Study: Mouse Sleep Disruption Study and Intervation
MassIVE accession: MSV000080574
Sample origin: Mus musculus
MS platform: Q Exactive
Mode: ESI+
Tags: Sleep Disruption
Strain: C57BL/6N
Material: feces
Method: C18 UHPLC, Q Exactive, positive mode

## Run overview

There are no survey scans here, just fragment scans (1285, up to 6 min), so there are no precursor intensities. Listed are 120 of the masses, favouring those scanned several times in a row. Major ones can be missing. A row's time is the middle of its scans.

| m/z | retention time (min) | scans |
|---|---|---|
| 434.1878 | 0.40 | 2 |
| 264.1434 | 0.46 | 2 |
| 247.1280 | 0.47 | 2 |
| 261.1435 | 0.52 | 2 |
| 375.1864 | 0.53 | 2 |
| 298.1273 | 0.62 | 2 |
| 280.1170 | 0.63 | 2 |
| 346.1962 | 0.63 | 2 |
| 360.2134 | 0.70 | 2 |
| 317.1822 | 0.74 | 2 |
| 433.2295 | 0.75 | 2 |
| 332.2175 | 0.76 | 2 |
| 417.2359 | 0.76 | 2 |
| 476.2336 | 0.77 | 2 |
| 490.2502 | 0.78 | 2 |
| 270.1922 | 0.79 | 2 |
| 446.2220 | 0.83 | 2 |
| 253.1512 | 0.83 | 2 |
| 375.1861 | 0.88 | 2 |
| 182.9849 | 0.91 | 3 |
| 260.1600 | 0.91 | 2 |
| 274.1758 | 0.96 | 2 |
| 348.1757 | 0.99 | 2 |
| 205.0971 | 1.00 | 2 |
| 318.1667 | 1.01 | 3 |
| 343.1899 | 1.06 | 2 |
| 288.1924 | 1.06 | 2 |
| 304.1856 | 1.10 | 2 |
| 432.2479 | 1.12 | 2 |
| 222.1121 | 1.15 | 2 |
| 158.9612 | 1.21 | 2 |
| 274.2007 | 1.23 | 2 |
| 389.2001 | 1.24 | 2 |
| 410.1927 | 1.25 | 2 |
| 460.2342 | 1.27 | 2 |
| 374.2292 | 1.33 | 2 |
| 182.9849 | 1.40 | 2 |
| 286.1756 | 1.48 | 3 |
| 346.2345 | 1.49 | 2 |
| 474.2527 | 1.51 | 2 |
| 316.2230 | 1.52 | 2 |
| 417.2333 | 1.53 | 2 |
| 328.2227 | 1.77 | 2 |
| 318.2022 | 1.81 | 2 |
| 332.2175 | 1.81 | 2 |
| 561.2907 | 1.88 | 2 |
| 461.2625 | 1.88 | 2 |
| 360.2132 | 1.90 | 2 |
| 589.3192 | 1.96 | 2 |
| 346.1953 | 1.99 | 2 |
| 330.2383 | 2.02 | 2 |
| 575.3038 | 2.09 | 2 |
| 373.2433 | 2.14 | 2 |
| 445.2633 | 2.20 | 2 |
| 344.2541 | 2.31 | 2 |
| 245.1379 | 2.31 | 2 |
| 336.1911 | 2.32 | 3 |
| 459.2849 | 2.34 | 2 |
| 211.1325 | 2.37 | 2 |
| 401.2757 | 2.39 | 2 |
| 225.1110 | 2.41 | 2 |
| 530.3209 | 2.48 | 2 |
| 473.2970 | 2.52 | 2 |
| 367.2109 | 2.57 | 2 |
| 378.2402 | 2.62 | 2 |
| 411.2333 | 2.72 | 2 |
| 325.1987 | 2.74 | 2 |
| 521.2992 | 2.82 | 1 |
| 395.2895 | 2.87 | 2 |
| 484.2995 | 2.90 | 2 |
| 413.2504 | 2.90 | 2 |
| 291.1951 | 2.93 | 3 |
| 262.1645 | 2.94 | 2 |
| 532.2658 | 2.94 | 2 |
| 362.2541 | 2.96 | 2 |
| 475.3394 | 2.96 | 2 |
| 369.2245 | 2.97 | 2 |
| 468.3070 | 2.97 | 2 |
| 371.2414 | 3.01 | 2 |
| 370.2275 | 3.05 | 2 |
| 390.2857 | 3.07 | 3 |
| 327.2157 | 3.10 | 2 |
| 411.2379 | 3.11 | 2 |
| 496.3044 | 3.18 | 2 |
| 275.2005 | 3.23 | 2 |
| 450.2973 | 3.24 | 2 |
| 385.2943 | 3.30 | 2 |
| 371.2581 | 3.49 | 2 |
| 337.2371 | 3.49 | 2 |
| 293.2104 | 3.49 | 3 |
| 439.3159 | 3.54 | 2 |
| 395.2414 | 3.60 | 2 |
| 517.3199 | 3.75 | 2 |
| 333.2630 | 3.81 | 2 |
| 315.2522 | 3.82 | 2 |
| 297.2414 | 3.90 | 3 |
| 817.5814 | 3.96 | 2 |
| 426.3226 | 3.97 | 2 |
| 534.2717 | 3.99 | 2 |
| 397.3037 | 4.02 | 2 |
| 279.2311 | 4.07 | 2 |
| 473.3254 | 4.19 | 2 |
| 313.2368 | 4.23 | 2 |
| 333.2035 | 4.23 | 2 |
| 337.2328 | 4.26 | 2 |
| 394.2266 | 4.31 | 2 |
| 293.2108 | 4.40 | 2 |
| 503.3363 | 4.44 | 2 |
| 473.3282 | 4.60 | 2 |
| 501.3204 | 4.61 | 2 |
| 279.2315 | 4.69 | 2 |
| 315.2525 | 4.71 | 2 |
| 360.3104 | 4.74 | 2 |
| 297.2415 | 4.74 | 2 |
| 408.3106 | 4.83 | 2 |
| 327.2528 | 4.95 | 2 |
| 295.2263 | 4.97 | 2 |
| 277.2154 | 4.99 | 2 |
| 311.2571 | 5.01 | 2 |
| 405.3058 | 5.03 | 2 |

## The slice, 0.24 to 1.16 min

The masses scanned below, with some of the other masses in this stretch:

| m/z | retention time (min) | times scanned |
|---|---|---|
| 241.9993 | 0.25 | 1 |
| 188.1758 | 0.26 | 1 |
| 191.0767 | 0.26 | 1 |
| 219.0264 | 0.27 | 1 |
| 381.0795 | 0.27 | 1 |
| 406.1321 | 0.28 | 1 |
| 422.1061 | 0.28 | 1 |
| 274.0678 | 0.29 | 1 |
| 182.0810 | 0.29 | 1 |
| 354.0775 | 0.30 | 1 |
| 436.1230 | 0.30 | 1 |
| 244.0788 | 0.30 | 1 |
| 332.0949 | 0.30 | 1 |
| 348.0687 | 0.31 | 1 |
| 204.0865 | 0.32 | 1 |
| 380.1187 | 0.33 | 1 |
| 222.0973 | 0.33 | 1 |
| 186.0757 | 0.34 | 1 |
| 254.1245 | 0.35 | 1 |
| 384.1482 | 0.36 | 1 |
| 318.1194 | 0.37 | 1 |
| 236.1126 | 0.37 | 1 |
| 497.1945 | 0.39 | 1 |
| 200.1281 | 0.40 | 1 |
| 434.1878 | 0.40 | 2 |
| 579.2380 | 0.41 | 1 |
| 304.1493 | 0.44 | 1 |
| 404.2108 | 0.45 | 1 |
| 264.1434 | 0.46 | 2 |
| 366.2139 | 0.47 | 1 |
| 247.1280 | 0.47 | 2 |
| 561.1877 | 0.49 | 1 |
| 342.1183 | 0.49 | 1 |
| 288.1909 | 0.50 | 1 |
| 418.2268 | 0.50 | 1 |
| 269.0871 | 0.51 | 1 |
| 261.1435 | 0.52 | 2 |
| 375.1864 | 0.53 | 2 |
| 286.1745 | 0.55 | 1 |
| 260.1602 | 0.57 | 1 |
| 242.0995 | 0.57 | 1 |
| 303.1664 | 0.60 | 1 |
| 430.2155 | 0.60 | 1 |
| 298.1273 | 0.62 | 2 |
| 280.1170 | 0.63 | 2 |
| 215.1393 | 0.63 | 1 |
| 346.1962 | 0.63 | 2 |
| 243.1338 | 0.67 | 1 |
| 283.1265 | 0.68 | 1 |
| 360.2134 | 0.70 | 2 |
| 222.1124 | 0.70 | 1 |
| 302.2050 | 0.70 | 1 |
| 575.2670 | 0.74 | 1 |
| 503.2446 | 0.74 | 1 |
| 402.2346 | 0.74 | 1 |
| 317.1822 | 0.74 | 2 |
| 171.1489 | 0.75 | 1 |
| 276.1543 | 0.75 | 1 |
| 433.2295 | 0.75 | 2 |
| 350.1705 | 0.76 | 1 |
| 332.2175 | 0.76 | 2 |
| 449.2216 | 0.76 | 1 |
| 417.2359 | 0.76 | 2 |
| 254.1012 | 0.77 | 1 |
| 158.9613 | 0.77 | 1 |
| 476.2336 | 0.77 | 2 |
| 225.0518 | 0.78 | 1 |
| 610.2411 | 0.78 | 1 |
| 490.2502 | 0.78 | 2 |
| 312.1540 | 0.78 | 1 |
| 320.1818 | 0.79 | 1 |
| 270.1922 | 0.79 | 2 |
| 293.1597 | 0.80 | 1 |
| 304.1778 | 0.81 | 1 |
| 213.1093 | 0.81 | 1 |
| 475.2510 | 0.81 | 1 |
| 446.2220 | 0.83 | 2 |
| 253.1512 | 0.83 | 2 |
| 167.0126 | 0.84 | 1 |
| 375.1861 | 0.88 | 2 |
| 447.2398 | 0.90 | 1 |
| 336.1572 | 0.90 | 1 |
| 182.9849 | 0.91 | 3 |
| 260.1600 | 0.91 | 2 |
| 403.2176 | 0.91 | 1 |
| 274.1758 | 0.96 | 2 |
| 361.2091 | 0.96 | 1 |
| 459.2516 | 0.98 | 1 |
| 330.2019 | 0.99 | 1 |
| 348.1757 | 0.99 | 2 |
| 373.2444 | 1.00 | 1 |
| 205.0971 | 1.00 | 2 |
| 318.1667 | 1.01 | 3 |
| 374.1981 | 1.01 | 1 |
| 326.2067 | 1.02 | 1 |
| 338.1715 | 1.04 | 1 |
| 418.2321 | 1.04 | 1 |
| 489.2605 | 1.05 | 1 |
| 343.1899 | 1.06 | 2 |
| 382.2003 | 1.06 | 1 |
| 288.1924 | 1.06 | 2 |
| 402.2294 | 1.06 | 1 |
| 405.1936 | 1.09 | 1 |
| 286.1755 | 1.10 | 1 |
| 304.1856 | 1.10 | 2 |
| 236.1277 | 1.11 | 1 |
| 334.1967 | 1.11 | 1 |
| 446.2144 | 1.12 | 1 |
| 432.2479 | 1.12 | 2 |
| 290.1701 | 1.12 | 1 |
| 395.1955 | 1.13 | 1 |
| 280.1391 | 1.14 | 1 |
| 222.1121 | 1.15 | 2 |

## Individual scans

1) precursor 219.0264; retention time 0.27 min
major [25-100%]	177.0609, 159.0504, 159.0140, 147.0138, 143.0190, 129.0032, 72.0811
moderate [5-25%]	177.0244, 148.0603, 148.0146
No formula scored well. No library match.

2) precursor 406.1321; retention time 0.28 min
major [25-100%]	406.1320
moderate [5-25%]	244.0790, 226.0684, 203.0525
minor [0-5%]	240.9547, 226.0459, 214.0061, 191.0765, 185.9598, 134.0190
Likely formula C14H25NO11 ([M+Na]+, ion C14H25NNaO11+). Estimated probability 0.86. Likely class: Organooxygen compounds.
Peak formulas, by exact mass:
  203.0525: C6H12NaO6+
  226.0684: C8H13NNaO5+
  244.0790: C8H15NNaO6+
  406.1320: C14H25NNaO11+ precursor
Structure candidates for C14H25NO11 [M+Na]+, most likely first:
  14% CC(=O)NC1C(CO)OC(O)C(O)C1OC1OC(CO)C(O)C(O)C1O
  8% Glycan Lacto-N-biose, CC(=O)NC1C(O)OC(CO)C(O)C1OC1OC(CO)C(O)C(O)C1O
  6% GlcNAcbeta1-3Galbeta, CC(=O)NC1C(OC2C(O)C(O)OC(CO)C2O)OC(CO)C(O)C1O
  4% beta-GalNAc-(1->4)-Gal, CC(=O)NC1C(OC2C(CO)OC(O)C(O)C2O)OC(CO)C(O)C1O
  3% beta-Galp-(1->6)-GlcNAcp, CC(=O)NC1C(O)OC(COC2OC(CO)C(O)C(O)C2O)C(O)C1O
  65% none of these

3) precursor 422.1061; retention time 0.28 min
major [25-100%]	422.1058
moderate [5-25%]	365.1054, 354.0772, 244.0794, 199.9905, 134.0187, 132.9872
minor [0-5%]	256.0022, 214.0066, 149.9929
Elutes with scan 2, and together they fit one molecule, C14H25NO11, as [M+Na]+ there and [M+K]+ here. From this scan alone: No formula scored well. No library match.

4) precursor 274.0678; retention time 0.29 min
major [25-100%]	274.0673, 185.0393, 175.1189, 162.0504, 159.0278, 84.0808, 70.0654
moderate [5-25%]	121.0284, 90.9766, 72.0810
By mass alone: 84.0808 C5H10N+, 72.0810 C4H10N+, 70.0654 C4H8N+. No formula scored well. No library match.

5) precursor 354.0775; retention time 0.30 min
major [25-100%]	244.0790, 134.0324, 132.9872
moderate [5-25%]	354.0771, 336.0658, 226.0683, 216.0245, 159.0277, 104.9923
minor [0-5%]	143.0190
Candidate ion formulas, none certain: C10H16N3O11+, score 0.28. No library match.

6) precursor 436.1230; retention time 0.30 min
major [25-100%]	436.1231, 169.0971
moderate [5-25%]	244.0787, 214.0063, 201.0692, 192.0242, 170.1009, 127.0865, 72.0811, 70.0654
By mass alone: 72.0811 C4H10N+, 70.0654 C4H8N+. No formula scored well. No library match.

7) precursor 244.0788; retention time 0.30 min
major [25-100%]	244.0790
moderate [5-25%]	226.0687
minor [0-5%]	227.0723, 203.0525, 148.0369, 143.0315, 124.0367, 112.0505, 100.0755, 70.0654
Tentatively N-acetylglucosamine, CC(=O)NC1C(O)OC(CO)C(O)C1O or a related isomer (C8H15NO6, [M+Na]+). Estimated probability 0.55. Likely class: Organooxygen compounds.
Peak formulas, by exact mass:
  70.0654: C4H8N+
  100.0755: C5H10NO+
  124.0367: C4H7NNaO2+
  143.0315: C4H8NaO4+
  203.0525: C6H12NaO6+
  226.0687: C8H13NNaO5+
  244.0790: C8H15NNaO6+ precursor
Structure candidates for C8H15NO6 [M+Na]+, most likely first:
  36% N-acetylglucosamine, CC(=O)NC1C(O)OC(CO)C(O)C1O
  12% N-Acetyl-D-Mannosamine, CC(=O)NC(C=O)C(O)C(O)C(O)CO
  52% none of these

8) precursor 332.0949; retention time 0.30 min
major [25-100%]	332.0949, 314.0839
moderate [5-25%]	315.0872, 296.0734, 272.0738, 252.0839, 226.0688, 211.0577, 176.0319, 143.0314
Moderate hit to N-acetylneuraminate, CC(O)=NC1C(O)CC(O)(C(=O)O)OC1C(O)C(O)CO; C11H19NO9 as [M+Na]+. The formula is firmer than the structure.
Peak formulas, by exact mass:
  143.0314: C4H8NaO4+
  211.0577: C8H12NaO5+
  226.0688: C8H13NNaO5+
  252.0839: C10H15NNaO5+
  272.0738: C9H15NNaO7+
  314.0839: C11H17NNaO8+
  332.0949: C11H19NNaO9+ precursor

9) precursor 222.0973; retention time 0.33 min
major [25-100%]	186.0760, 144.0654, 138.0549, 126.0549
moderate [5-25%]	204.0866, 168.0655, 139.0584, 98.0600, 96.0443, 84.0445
Comes out with scan 7, and together they fit one molecule, C8H15NO6, as [M+Na]+ there and [M+H]+ here. C8H15NO6, seen as [M+H]+. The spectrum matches N-acetylglucosamine, CC(=O)NC1C(O)OC(CO)C(O)C1O (MSI level 2). Could also be N-Acetyl-D-Mannosamine (CC(O)=NC(C=O)C(O)C(O)C(O)CO). Class: Organooxygen compounds.
Peak formulas, by exact mass:
  84.0445: C4H6NO+
  96.0443: C5H6NO+
  98.0600: C5H8NO+
  126.0549: C6H8NO2+
  138.0549: C7H8NO2+
  144.0654: C6H10NO3+
  168.0655: C8H10NO3+
  186.0760: C8H12NO4+
  204.0866: C8H14NO5+

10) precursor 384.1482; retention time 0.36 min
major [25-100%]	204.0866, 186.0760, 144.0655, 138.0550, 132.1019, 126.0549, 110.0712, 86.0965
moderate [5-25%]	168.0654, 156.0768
Losses from the precursor: C6H12O6 to 204.0866. By mass alone: 144.0655 C6H10NO3+, 86.0965 C5H12N+. No formula scored well. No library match.

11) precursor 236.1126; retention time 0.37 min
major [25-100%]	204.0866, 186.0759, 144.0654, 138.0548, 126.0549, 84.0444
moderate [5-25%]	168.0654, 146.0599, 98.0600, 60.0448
[M+H]+ of C9H17NO6; probably Methyl 2-acetamido-2-deoxy-glucopyranoside, COC1OC(CO)C(O)C(O)C1NC(C)=O or a near isomer. Estimated probability 0.84. Likely class: Organooxygen compounds.
Peak formulas, by exact mass:
  60.0448: C2H6NO+
  84.0444: C4H6NO+
  98.0600: C5H8NO+
  126.0549: C6H8NO2+
  138.0548: C7H8NO2+
  144.0654: C6H10NO3+
  146.0599: C9H8NO+
  168.0654: C8H10NO3+
  186.0759: C8H12NO4+
  204.0866: C8H14NO5+
Structure candidates for C9H17NO6 [M+H]+, most likely first:
  29% Methyl 2-acetamido-2-deoxy-glucopyranoside, COC1OC(CO)C(O)C(O)C1NC(C)=O
  4% COC1OC(CO)C(O)C(NC(C)=O)C1O
  3% COC1OC(C(O)CO)C(O)C1NC(C)=O
  64% none of these

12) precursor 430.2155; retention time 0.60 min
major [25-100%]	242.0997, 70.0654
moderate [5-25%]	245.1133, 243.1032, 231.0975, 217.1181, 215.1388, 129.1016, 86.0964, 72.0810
By mass alone: 86.0964 C5H12N+, 72.0810 C4H10N+, 70.0654 C4H8N+. No formula scored well. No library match.

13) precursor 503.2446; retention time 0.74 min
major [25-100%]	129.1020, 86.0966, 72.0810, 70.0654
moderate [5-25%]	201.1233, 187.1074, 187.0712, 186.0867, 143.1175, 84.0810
Likely formula C20H34N6O9 ([M+H]+, ion C20H35N6O9+). This scan alone may not settle the call. Estimated probability 0.82.
Peak formulas, by exact mass:
  70.0654: C4H8N+
  72.0810: C4H10N+
  84.0810: C5H10N+
  86.0966: C5H12N+
  129.1020: C6H13N2O+
  143.1175: C7H15N2O+
  186.0867: C7H12N3O3+
  187.0712: C7H11N2O4+
  187.1074: C8H15N2O3+
  201.1233: C9H17N2O3+

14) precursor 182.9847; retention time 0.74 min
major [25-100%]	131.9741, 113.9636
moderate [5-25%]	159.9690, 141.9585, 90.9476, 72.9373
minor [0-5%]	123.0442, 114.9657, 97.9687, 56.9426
Likely inorganic or metal-containing ion. Estimated probability 0.80.

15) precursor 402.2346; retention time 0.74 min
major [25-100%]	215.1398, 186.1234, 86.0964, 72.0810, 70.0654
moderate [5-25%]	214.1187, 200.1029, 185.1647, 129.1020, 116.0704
Best ion formula, uncertain: C17H32N5O6+. This ion alone may not settle the call. Estimated probability 0.68.
Peak formulas, by exact mass:
  70.0654: C4H8N+
  72.0810: C4H10N+
  86.0964: C5H12N+
  116.0704: C5H10NO2+
  129.1020: C6H13N2O+
  185.1647: C10H21N2O+
  186.1234: C8H16N3O2+
  200.1029: C8H14N3O3+
  214.1187: C9H16N3O3+
  215.1398: C10H19N2O3+

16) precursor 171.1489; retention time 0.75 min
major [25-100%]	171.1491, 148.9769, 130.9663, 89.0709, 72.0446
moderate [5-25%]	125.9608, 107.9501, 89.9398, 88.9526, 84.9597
Best ion formula, uncertain: C9H19N2O+. Some main peaks are unassigned, so the spectrum may be mixed.

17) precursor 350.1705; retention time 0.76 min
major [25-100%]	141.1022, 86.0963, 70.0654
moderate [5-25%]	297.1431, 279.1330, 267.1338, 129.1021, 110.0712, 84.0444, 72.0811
Best ion formula, uncertain: C15H25N3NaO5+. This ion alone may not settle the call. Estimated probability 0.81.
Peak formulas, by exact mass:
  70.0654: C4H8N+
  72.0811: C4H10N+
  84.0444: C4H6NO+
  86.0963: C5H12N+
  110.0712: C5H8N3+
  129.1021: C6H13N2O+
  141.1022: C7H13N2O+
  267.1338: C13H19N2O4+

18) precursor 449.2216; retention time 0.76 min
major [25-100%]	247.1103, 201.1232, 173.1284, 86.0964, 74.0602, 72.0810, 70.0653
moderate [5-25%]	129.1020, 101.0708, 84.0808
Likely formula C18H32N4O9 ([M+H]+, ion C18H33N4O9+). This scan alone may not settle the call. Estimated probability 0.81.
Peak formulas, by exact mass:
  70.0653: C4H8N+
  72.0810: C4H10N+
  74.0602: C3H8NO+
  84.0808: C5H10N+
  86.0964: C5H12N+
  101.0708: C4H9N2O+
  129.1020: C6H13N2O+
  173.1284: C8H17N2O2+
  201.1232: C9H17N2O3+

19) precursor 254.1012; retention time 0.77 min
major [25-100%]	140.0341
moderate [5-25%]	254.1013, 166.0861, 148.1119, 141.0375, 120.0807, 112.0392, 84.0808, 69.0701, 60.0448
Likely formula C12H15NO5 ([M+H]+, ion C12H16NO5+). Estimated probability 0.88.
Peak formulas, by exact mass:
  60.0448: C2H6NO+
  69.0701: C5H9+
  84.0808: C5H10N+
  112.0392: C5H6NO2+
  120.0807: C8H10N+
  140.0341: C6H6NO3+
  148.1119: C10H14N+
  166.0861: C9H12NO2+
  254.1013: C12H16NO5+ precursor

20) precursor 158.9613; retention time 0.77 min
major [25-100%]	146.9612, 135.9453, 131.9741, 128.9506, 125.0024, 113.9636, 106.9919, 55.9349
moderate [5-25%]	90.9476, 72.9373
Likely salt cluster ion. Estimated probability 0.80.

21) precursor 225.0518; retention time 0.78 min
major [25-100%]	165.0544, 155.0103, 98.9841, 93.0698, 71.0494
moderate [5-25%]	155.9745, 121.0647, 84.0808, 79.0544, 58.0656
By mass alone: 79.0544 C6H7+, 71.0494 C4H7O+. No formula scored well. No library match.

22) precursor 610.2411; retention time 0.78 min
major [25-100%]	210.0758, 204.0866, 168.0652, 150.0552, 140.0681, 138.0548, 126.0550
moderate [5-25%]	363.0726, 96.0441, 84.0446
Best ion formula, uncertain: C24H40N3O15+. Estimated probability 0.55.
Peak formulas, by exact mass:
  84.0446: C4H6NO+
  96.0441: C5H6NO+
  126.0550: C6H8NO2+
  138.0548: C7H8NO2+
  150.0552: C8H8NO2+
  168.0652: C8H10NO3+
  204.0866: C8H14NO5+
  210.0758: C10H12NO4+
Structure candidates, most likely first:
  22% Triacetylchitotriose, CC(=O)NC1C(O)OC(CO)C(OC2OC(CO)C(OC3OC(CO)C(O)C(O)C3NC(C)=O)C(O)C2NC(C)=O)C1O as [M+H-H2O]+
  3% (DAG)(NAM)-A, CC(=O)NC1C(OC2C(CO)OC(O)C(NC(C)=O)C2OC(C)C(=O)NC(C)C(=O)O)OC(COC(C)=O)C(O)C1O as [M+H]+
  75% none of these

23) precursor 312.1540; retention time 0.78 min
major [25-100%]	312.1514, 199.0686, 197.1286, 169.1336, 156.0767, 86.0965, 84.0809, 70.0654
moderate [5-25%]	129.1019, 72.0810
Best ion formula, uncertain: C12H23N3NaO5+. This ion alone may not settle the call. Estimated probability 0.62.
Peak formulas, by exact mass:
  70.0654: C4H8N+
  72.0810: C4H10N+
  84.0809: C5H10N+
  86.0965: C5H12N+
  129.1019: C6H13N2O+
  156.0767: C6H10N3O2+
  169.1336: C9H17N2O+
  197.1286: C10H17N2O2+
  199.0686: C6H12N2NaO4+
  312.1514: C12H23N3NaO5+ precursor

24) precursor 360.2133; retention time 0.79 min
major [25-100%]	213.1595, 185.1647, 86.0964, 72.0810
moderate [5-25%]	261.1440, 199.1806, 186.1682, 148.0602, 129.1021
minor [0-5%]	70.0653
Tentatively Leu-Val-Glu, CC(C)CC(N)C(=O)NC(C(=O)NC(CCC(=O)O)C(=O)O)C(C)C or a related isomer (C16H29N3O6, [M+H]+). Estimated probability 0.51.
Peak formulas, by exact mass:
  70.0653: C4H8N+
  72.0810: C4H10N+
  86.0964: C5H12N+
  129.1021: C6H13N2O+
  148.0602: C5H10NO4+
  185.1647: C10H21N2O+
  199.1806: C11H23N2O+
  213.1595: C11H21N2O2+
  261.1440: C11H21N2O5+
Structure candidates for C16H29N3O6 [M+H]+, most likely first:
  8% Leu-Val-Glu, CC(C)CC(N)C(=O)NC(C(=O)NC(CCC(=O)O)C(=O)O)C(C)C
  6% Val-Leu-Glu, CC(C)CC(NC(=O)C(N)C(C)C)C(=O)NC(CCC(=O)O)C(=O)O
  86% none of these

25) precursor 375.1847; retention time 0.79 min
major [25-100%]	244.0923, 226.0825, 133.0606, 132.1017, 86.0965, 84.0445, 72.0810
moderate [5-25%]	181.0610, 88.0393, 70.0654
Tentatively Asn-Glu-Ile, CCC(C)C(NC(=O)C(CCC(=O)O)NC(=O)C(N)CC(N)=O)C(=O)O or a related isomer (C15H26N4O7, [M+H]+). Estimated probability 0.52.
Peak formulas, by exact mass:
  70.0654: C4H8N+
  72.0810: C4H10N+
  84.0445: C4H6NO+
  86.0965: C5H12N+
  88.0393: C3H6NO2+
  132.1017: C6H14NO2+
  133.0606: C4H9N2O3+
  181.0610: C8H9N2O3+
  226.0825: C9H12N3O4+
  244.0923: C9H14N3O5+
Structure candidates for C15H26N4O7 [M+H]+, most likely first:
  34% Asn-Glu-Ile, CCC(C)C(NC(=O)C(CCC(=O)O)NC(=O)C(N)CC(N)=O)C(=O)O
  3% Asn-Glu-Leu, CC(C)CC(NC(=O)C(CCC(=O)O)NC(=O)C(N)CC(N)=O)C(=O)O
  63% none of these

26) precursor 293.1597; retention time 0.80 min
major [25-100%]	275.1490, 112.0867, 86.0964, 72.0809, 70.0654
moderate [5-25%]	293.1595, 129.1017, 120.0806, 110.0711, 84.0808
Losses from the precursor: H2O to 275.1490. Candidate ion formulas, none certain: C14H21N4O3+, score 0.82. Top candidate: [M+H]+ of C14H20N4O3. If C14H21N4O3+: fragments: 275.1490 C14H19N4O2+, 129.1017 C6H13N2O+, 120.0806 C8H10N+, 112.0867 C5H10N3+, 110.0711 C5H8N3+, 86.0964 C5H12N+, 84.0808 C5H10N+, 72.0809 C4H10N+, 70.0654 C4H8N+. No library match.

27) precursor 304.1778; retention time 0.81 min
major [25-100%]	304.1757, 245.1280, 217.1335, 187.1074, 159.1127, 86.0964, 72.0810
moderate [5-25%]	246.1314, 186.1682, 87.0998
Best ion formula, uncertain: C15H22N5O2+. Estimated probability 0.68.
Peak formulas, by exact mass:
  72.0810: C4H10N+
  86.0964: C5H12N+
  159.1127: C7H15N2O2+
  217.1335: C13H17N2O+
  245.1280: C14H17N2O2+
  304.1757: C15H22N5O2+ precursor
Structure candidates for C15H21N5O2 [M+H]+, most likely first:
  35% N=C(N)NCCCC1NC(=O)C(Cc2ccccc2)NC1=O
  65% none of these

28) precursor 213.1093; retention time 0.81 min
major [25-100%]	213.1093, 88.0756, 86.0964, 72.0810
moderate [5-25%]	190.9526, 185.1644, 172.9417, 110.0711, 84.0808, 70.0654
By mass alone: 88.0756 C4H10NO+, 84.0808 C5H10N+, 72.0810 C4H10N+. No formula scored well. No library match.

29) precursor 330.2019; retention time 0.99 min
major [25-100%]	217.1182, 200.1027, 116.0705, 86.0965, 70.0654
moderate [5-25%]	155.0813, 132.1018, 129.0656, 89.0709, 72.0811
Tentatively Ile-Thr-Pro, CCC(C)C(N)C(=O)NC(C(=O)N1CCCC1C(=O)O)C(C)O or a related isomer (C15H27N3O5, [M+H]+). Estimated probability 0.51. Likely class: Carboxylic acids and derivatives.
Peak formulas, by exact mass:
  70.0654: C4H8N+
  72.0811: C4H10N+
  86.0965: C5H12N+
  89.0709: C3H9N2O+
  116.0705: C5H10NO2+
  129.0656: C5H9N2O2+
  132.1018: C6H14NO2+
  155.0813: C7H11N2O2+
  200.1027: C8H14N3O3+
  217.1182: C9H17N2O4+
Structure candidates for C15H27N3O5 [M+H]+, most likely first:
  10% Ile-Thr-Pro, CCC(C)C(N)C(=O)NC(C(=O)N1CCCC1C(=O)O)C(C)O
  7% Leu-Thr-Pro, CC(C)CC(N)C(=O)NC(C(=O)N1CCCC1C(=O)O)C(C)O
  83% none of these

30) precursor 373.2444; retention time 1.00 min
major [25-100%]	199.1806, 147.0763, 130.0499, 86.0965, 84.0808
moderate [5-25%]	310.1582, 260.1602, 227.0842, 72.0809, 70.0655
Tentatively Ile-Ile-Gln, CCC(C)C(N)C(=O)NC(C(=O)NC(CCC(N)=O)C(=O)O)C(C)CC or a related isomer (C17H32N4O5, [M+H]+). Estimated probability 0.52.
Peak formulas, by exact mass:
  70.0655: C4H8N+
  72.0809: C4H10N+
  84.0808: C5H10N+
  86.0965: C5H12N+
  130.0499: C5H8NO3+
  147.0763: C5H11N2O3+
  199.1806: C11H23N2O+
  260.1602: C11H22N3O4+
Structure candidates for C17H32N4O5 [M+H]+, most likely first:
  12% Ile-Ile-Gln, CCC(C)C(N)C(=O)NC(C(=O)NC(CCC(N)=O)C(=O)O)C(C)CC
  4% Ile-Leu-Gln, CCC(C)C(N)C(=O)NC(CC(C)C)C(=O)NC(CCC(N)=O)C(=O)O
  3% Leu-Leu-Gln, CC(C)CC(N)C(=O)NC(CC(C)C)C(=O)NC(CCC(N)=O)C(=O)O
  81% none of these

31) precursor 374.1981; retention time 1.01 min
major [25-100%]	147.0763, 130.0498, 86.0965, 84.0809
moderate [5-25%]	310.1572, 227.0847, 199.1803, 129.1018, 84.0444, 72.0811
By mass alone: 147.0763 C5H11N2O3+, 130.0498 C5H8NO3+, 86.0965 C5H12N+, 84.0809 C5H10N+, 84.0444 C4H6NO+, 72.0811 C4H10N+. No formula scored well. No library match.

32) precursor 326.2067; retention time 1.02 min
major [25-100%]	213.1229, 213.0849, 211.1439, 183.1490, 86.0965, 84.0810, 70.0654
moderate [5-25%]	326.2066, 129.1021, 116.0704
Tentatively Ile-Pro-Pro, CCC(C)C(N)C(=O)N1CCCC1C(=O)N1CCCC1C(=O)O or a related isomer (C16H27N3O4, [M+H]+). Estimated probability 0.54. Likely class: Polypeptides.
Peak formulas, by exact mass:
  70.0654: C4H8N+
  84.0810: C5H10N+
  86.0965: C5H12N+
  116.0704: C5H10NO2+
  129.1021: C6H13N2O+
  183.1490: C10H19N2O+
  211.1439: C11H19N2O2+
  213.1229: C10H17N2O3+
  326.2066: C16H28N3O4+ precursor

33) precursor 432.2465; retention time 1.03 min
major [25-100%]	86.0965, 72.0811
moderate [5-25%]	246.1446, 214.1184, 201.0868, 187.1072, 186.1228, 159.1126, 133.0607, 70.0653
Likely formula C18H33N5O7 ([M+H]+, ion C18H34N5O7+). This scan alone may not settle the call. Estimated probability 0.78.
Peak formulas, by exact mass:
  70.0653: C4H8N+
  72.0811: C4H10N+
  86.0965: C5H12N+
  133.0607: C4H9N2O3+
  159.1126: C7H15N2O2+
  186.1228: C8H16N3O2+
  187.1072: C8H15N2O3+
  201.0868: C8H13N2O4+
  214.1184: C9H16N3O3+
  246.1446: C10H20N3O4+
Structure candidates for C18H33N5O7 [M+H]+, most likely first:
  10% CC(C)CC(NC(=O)C(N)CCC(N)=O)C(=O)NC(C)C(=O)NC(C(=O)O)C(C)O (in silico)
  3% CCC(C)C(NC(=O)C(N)CCC(N)=O)C(=O)NC(C)C(=O)NC(C(=O)O)C(C)O (in silico)
  87% none of these

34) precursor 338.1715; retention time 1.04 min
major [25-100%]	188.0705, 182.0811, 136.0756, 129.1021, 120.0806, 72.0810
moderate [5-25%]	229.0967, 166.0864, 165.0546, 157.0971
Tentatively Val-Gly-Tyr, CC(C)C(N)C(=O)NCC(=O)NC(Cc1ccc(O)cc1)C(=O)O or a related isomer (C16H23N3O5, [M+H]+). Estimated probability 0.52.
Peak formulas, by exact mass:
  72.0810: C4H10N+
  120.0806: C8H10N+
  129.1021: C6H13N2O+
  136.0756: C8H10NO+
  157.0971: C7H13N2O2+
  165.0546: C9H9O3+
  166.0864: C9H12NO2+
  182.0811: C9H12NO3+
  188.0705: C11H10NO2+
  229.0967: C13H13N2O2+
Structure candidates for C16H23N3O5 [M+H]+, most likely first:
  34% Val-Gly-Tyr, CC(C)C(N)C(=O)NCC(=O)NC(Cc1ccc(O)cc1)C(=O)O
  8% Gly-Val-Tyr, CC(C)C(NC(=O)CN)C(=O)NC(Cc1ccc(O)cc1)C(=O)O
  58% none of these

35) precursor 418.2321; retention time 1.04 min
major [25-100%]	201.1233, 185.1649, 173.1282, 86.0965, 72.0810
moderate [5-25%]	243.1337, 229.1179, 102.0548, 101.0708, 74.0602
Best ion formula, uncertain: C17H32N5O7+. This scan alone may not settle the call. Estimated probability 0.64.
Peak formulas, by exact mass:
  72.0810: C4H10N+
  74.0602: C3H8NO+
  86.0965: C5H12N+
  101.0708: C4H9N2O+
  102.0548: C4H8NO2+
  173.1282: C8H17N2O2+
  185.1649: C10H21N2O+
  201.1233: C9H17N2O3+
  229.1179: C10H17N2O4+
  243.1337: C11H19N2O4+

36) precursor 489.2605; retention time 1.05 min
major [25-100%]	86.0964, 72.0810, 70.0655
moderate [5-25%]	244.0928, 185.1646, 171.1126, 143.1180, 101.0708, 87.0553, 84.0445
By mass alone: 101.0708 C4H9N2O+, 87.0553 C3H7N2O+, 86.0964 C5H12N+, 84.0445 C4H6NO+, 72.0810 C4H10N+, 70.0655 C4H8N+. Candidate ion formulas, none certain: C26H37N2O7+, score 0.08. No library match.

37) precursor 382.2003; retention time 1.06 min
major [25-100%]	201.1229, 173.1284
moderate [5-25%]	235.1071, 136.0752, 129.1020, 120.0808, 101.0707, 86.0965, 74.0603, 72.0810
By mass alone: 120.0808 C8H10N+, 101.0707 C4H9N2O+, 86.0965 C5H12N+, 74.0603 C3H8NO+, 72.0810 C4H10N+. No formula scored well. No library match.

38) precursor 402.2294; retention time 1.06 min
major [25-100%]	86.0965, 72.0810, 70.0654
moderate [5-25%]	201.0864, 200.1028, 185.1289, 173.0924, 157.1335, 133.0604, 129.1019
By mass alone: 86.0965 C5H12N+, 72.0810 C4H10N+, 70.0654 C4H8N+. No formula scored well. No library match.

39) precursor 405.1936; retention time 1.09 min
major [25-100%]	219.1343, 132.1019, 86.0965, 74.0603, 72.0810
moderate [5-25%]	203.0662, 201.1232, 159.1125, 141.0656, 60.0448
By mass alone: 141.0656 C6H9N2O2+, 86.0965 C5H12N+, 74.0603 C3H8NO+, 72.0810 C4H10N+, 60.0448 C2H6NO+. No formula scored well. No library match.

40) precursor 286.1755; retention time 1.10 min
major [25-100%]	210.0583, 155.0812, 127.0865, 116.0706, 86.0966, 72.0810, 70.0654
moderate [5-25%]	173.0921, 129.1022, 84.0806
Likely formula C13H23N3O4 ([M+H]+, ion C13H24N3O4+). Estimated probability 0.94.
Peak formulas, by exact mass:
  70.0654: C4H8N+
  72.0810: C4H10N+
  84.0806: C5H10N+
  86.0966: C5H12N+
  116.0706: C5H10NO2+
  127.0865: C6H11N2O+
  129.1022: C6H13N2O+
  155.0812: C7H11N2O2+
  173.0921: C7H13N2O3+
Structure candidates for C13H23N3O4 [M+H]+, most likely first:
  15% Gly-Pro-Ile, CCC(C)C(NC(=O)C1CCCN1C(=O)CN)C(=O)O
  10% Gly-Pro-Leu, CC(C)CC(NC(=O)C1CCCN1C(=O)CN)C(=O)O
  75% none of these

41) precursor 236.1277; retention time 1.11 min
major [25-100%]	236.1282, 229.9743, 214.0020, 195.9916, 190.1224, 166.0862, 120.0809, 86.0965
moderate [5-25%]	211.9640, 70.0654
Likely formula C13H17NO3 ([M+H]+, ion C13H18NO3+). Estimated probability 0.86.
Peak formulas, by exact mass:
  70.0654: C4H8N+
  86.0965: C5H12N+
  120.0809: C8H10N+
  166.0862: C9H12NO2+
  190.1224: C12H16NO+
  236.1282: C13H18NO3+ precursor
Structure candidates for C13H17NO3 [M+H]+, most likely first:
  12% CC(=O)C(C)NC(Cc1ccccc1)C(=O)O (in silico)
  5% Phe-C4:0, CCCC(=O)NC(Cc1ccccc1)C(=O)O
  4% 2-(2-methylpropanoylamino)-3-phenylpropanoic acid, CC(C)C(=O)NC(Cc1ccccc1)C(=O)O
  79% none of these

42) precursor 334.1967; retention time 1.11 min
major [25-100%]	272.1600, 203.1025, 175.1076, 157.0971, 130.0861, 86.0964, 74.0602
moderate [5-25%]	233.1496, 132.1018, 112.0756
Tentatively Thr-Thr-Leu, CC(C)CC(NC(=O)C(NC(=O)C(N)C(C)O)C(C)O)C(=O)O or a related isomer (C14H27N3O6, [M+H]+). Estimated probability 0.51.
Peak formulas, by exact mass:
  74.0602: C3H8NO+
  86.0964: C5H12N+
  112.0756: C6H10NO+
  130.0861: C6H12NO2+
  132.1018: C6H14NO2+
  157.0971: C7H13N2O2+
  175.1076: C7H15N2O3+
  203.1025: C8H15N2O4+
  233.1496: C10H21N2O4+
  272.1600: C12H22N3O4+
Structure candidates for C14H27N3O6 [M+H]+, most likely first:
  15% Thr-Thr-Leu, CC(C)CC(NC(=O)C(NC(=O)C(N)C(C)O)C(C)O)C(=O)O
  11% Thr-Thr-Ile, CCC(C)C(NC(=O)C(NC(=O)C(N)C(C)O)C(C)O)C(=O)O
  74% none of these

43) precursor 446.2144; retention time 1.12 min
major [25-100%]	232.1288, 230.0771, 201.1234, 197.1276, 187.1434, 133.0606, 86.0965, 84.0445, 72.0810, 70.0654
By mass alone: 86.0965 C5H12N+, 84.0445 C4H6NO+, 72.0810 C4H10N+, 70.0654 C4H8N+. No formula scored well. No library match.

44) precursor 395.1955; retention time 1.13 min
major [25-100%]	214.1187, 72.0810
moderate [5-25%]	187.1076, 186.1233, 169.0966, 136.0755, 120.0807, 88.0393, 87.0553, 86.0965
Tentatively Asn-Val-Tyr, CC(C)C(NC(=O)C(N)CC(N)=O)C(=O)NC(Cc1ccc(O)cc1)C(=O)O or a related isomer (C18H26N4O6, [M+H]+). Estimated probability 0.51.
Peak formulas, by exact mass:
  72.0810: C4H10N+
  86.0965: C5H12N+
  87.0553: C3H7N2O+
  88.0393: C3H6NO2+
  120.0807: C8H10N+
  136.0755: C8H10NO+
  169.0966: C8H13N2O2+
  186.1233: C8H16N3O2+
  187.1076: C8H15N2O3+
  214.1187: C9H16N3O3+

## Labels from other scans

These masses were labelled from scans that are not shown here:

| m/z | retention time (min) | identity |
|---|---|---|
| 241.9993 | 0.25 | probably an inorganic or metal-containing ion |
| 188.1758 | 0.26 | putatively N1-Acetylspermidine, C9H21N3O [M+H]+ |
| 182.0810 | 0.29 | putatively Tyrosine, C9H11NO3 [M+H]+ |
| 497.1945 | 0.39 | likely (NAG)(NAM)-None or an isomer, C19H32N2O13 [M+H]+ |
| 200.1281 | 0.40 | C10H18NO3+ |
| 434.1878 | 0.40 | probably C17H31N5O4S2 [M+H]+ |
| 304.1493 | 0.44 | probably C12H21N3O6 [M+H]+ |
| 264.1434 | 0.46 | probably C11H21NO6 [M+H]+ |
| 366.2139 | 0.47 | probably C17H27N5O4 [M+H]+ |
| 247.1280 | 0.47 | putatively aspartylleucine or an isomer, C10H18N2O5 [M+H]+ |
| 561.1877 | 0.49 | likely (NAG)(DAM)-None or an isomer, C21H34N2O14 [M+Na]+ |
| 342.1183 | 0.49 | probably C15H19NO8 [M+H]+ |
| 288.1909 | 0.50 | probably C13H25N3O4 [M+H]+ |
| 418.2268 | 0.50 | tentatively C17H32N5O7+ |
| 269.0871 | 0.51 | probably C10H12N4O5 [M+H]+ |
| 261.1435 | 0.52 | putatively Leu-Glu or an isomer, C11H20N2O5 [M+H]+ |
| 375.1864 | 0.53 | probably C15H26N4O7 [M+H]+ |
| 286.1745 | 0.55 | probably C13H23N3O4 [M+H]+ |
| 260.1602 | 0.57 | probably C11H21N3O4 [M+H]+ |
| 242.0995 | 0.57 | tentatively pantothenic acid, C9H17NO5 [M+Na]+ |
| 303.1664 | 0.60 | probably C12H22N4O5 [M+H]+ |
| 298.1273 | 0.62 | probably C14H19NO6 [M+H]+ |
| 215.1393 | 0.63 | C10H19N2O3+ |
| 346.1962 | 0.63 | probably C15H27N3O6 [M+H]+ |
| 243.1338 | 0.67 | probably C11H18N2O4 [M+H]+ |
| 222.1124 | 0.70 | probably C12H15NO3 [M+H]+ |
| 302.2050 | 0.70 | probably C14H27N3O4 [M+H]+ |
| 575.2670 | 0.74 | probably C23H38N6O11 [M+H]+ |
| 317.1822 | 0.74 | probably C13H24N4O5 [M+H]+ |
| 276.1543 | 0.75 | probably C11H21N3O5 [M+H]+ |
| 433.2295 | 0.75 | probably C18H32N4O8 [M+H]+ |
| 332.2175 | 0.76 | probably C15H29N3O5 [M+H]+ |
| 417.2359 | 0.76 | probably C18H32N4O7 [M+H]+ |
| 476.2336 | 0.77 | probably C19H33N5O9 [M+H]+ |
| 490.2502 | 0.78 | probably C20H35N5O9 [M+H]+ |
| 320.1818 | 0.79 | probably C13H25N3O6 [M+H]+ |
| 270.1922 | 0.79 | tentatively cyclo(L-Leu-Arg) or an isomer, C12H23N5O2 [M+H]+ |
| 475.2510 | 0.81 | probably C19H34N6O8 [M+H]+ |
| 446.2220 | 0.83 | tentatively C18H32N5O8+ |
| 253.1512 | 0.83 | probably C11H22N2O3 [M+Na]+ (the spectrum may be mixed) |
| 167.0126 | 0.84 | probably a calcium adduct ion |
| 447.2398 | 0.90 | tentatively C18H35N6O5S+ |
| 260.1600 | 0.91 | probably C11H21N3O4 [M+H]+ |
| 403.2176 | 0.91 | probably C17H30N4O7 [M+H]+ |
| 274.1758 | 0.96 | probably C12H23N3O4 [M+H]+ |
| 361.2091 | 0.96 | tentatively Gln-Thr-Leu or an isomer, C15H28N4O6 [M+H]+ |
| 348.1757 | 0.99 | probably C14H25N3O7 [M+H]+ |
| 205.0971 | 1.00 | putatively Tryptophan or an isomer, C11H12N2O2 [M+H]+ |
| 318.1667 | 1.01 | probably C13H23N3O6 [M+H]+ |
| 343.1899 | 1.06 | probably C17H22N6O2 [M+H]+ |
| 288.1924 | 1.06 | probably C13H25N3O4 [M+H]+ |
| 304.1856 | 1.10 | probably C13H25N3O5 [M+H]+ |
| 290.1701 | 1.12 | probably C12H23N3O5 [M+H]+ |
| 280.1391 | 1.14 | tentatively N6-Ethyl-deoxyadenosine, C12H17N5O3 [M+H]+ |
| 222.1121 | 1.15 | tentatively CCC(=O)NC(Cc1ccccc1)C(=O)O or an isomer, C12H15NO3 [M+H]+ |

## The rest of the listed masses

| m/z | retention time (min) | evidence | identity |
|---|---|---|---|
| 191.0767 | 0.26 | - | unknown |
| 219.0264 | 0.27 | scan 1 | unknown |
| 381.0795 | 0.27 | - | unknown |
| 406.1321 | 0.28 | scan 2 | probably C14H25NO11 [M+Na]+ |
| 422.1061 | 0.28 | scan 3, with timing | probably [M+K]+ of the molecule that gives 406.1321 (C14H25NO11) |
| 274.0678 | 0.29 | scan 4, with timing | probably [M+K]+ of the molecule that gives 236.1126 (likely Methyl 2-acetamido-2-deoxy-glucopyranoside or an isomer) |
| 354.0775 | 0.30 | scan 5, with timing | probably [M+2Na-H]+ of the molecule that gives 332.0949 (tentatively N-acetylneuraminate or an isomer) |
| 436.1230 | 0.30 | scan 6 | unknown |
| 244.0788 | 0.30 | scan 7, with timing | probably [M+Na]+ of the molecule that gives 222.0973 (putatively N-acetylglucosamine or an isomer) |
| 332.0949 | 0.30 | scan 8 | tentatively N-acetylneuraminate or an isomer, C11H19NO9 [M+Na]+ |
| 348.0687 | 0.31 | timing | probably [M+K]+ of the molecule that gives 332.0949 (tentatively N-acetylneuraminate or an isomer) |
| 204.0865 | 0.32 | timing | probably [M+H-H2O]+ of the molecule that gives 222.0973 (putatively N-acetylglucosamine or an isomer) |
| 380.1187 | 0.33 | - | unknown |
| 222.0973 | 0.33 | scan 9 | putatively N-acetylglucosamine or an isomer, C8H15NO6 [M+H]+ |
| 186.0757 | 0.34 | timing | probably [M+H-2H2O]+ of the molecule that gives 222.0973 (putatively N-acetylglucosamine or an isomer) |
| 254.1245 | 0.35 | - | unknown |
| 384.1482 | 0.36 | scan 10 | unknown |
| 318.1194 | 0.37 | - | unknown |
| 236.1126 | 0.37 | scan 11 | likely Methyl 2-acetamido-2-deoxy-glucopyranoside or an isomer, C9H17NO6 [M+H]+ |
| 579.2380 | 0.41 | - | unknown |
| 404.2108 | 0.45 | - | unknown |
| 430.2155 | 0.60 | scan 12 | unknown |
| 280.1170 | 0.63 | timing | probably [M+H-H2O]+ of the molecule that gives 298.1273 (C14H19NO6) |
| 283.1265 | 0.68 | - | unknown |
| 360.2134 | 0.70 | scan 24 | tentatively Leu-Val-Glu or an isomer, C16H29N3O6 [M+H]+ |
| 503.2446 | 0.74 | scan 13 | probably C20H34N6O9 [M+H]+ |
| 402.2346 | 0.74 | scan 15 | tentatively C17H32N5O6+ |
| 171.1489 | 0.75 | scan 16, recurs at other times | tentatively C9H19N2O+ (the spectrum may be mixed) (perhaps background, or a peak's tail) |
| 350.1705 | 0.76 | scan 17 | tentatively C15H25N3NaO5+ |
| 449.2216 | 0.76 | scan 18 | probably C18H32N4O9 [M+H]+ |
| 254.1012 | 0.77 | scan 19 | probably C12H15NO5 [M+H]+ |
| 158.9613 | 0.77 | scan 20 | probably a salt cluster ion |
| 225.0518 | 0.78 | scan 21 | unknown |
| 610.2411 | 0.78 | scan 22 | tentatively C24H40N3O15+ |
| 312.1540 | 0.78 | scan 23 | tentatively C12H23N3NaO5+ |
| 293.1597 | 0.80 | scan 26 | unknown |
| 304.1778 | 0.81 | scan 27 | tentatively C15H22N5O2+ |
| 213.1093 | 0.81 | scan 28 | unknown |
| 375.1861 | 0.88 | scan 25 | tentatively Asn-Glu-Ile or an isomer, C15H26N4O7 [M+H]+ |
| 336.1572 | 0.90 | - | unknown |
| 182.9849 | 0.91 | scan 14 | probably an inorganic or metal-containing ion |
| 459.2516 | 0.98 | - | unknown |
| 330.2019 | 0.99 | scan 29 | tentatively Ile-Thr-Pro or an isomer, C15H27N3O5 [M+H]+ |
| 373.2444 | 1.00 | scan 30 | tentatively Ile-Ile-Gln or an isomer, C17H32N4O5 [M+H]+ |
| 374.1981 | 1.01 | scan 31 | unknown |
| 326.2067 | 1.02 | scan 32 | tentatively Ile-Pro-Pro or an isomer, C16H27N3O4 [M+H]+ |
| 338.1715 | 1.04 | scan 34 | tentatively Val-Gly-Tyr or an isomer, C16H23N3O5 [M+H]+ |
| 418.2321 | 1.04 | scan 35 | tentatively C17H32N5O7+ |
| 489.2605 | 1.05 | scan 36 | unknown |
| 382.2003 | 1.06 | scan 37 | unknown |
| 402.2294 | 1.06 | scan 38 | unknown |
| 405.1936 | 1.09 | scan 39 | unknown |
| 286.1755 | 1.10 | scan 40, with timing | probably [M+H-H2O]+ of the molecule that gives 304.1856 (C13H25N3O5) |
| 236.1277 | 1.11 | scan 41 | probably C13H17NO3 [M+H]+ |
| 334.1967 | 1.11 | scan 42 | tentatively Thr-Thr-Leu or an isomer, C14H27N3O6 [M+H]+ |
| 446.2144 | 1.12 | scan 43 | unknown |
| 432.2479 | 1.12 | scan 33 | probably C18H33N5O7 [M+H]+ |
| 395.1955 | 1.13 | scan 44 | tentatively Asn-Val-Tyr or an isomer, C18H26N4O6 [M+H]+ |

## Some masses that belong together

- At 0.28 min, 2 masses probably come from one molecule, C14H25NO11: 406.1321 [M+Na]+ and 422.1061 [M+K]+.
- At 0.30 min, 3 masses probably come from one molecule, tentatively N-acetylneuraminate or an isomer (C11H19NO9): 332.0949 [M+Na]+, 348.0687 [M+K]+ and 354.0775 [M+2Na-H]+.
- At 0.33 min, 4 masses probably come from one molecule, putatively N-acetylglucosamine or an isomer (C8H15NO6): 222.0973 [M+H]+, 244.0788 [M+Na]+, 204.0865 [M+H-H2O]+ and 186.0757 [M+H-2H2O]+.
- At 0.37 min, 2 masses probably come from one molecule, likely Methyl 2-acetamido-2-deoxy-glucopyranoside or an isomer (C9H17NO6): 236.1126 [M+H]+ and 274.0678 [M+K]+.
- At 0.62 min, 2 masses probably come from one molecule, C14H19NO6: 298.1273 [M+H]+ and 280.1170 [M+H-H2O]+.
- At 1.10 min, 2 masses probably come from one molecule, C13H25N3O5: 304.1856 [M+H]+ and 286.1755 [M+H-H2O]+.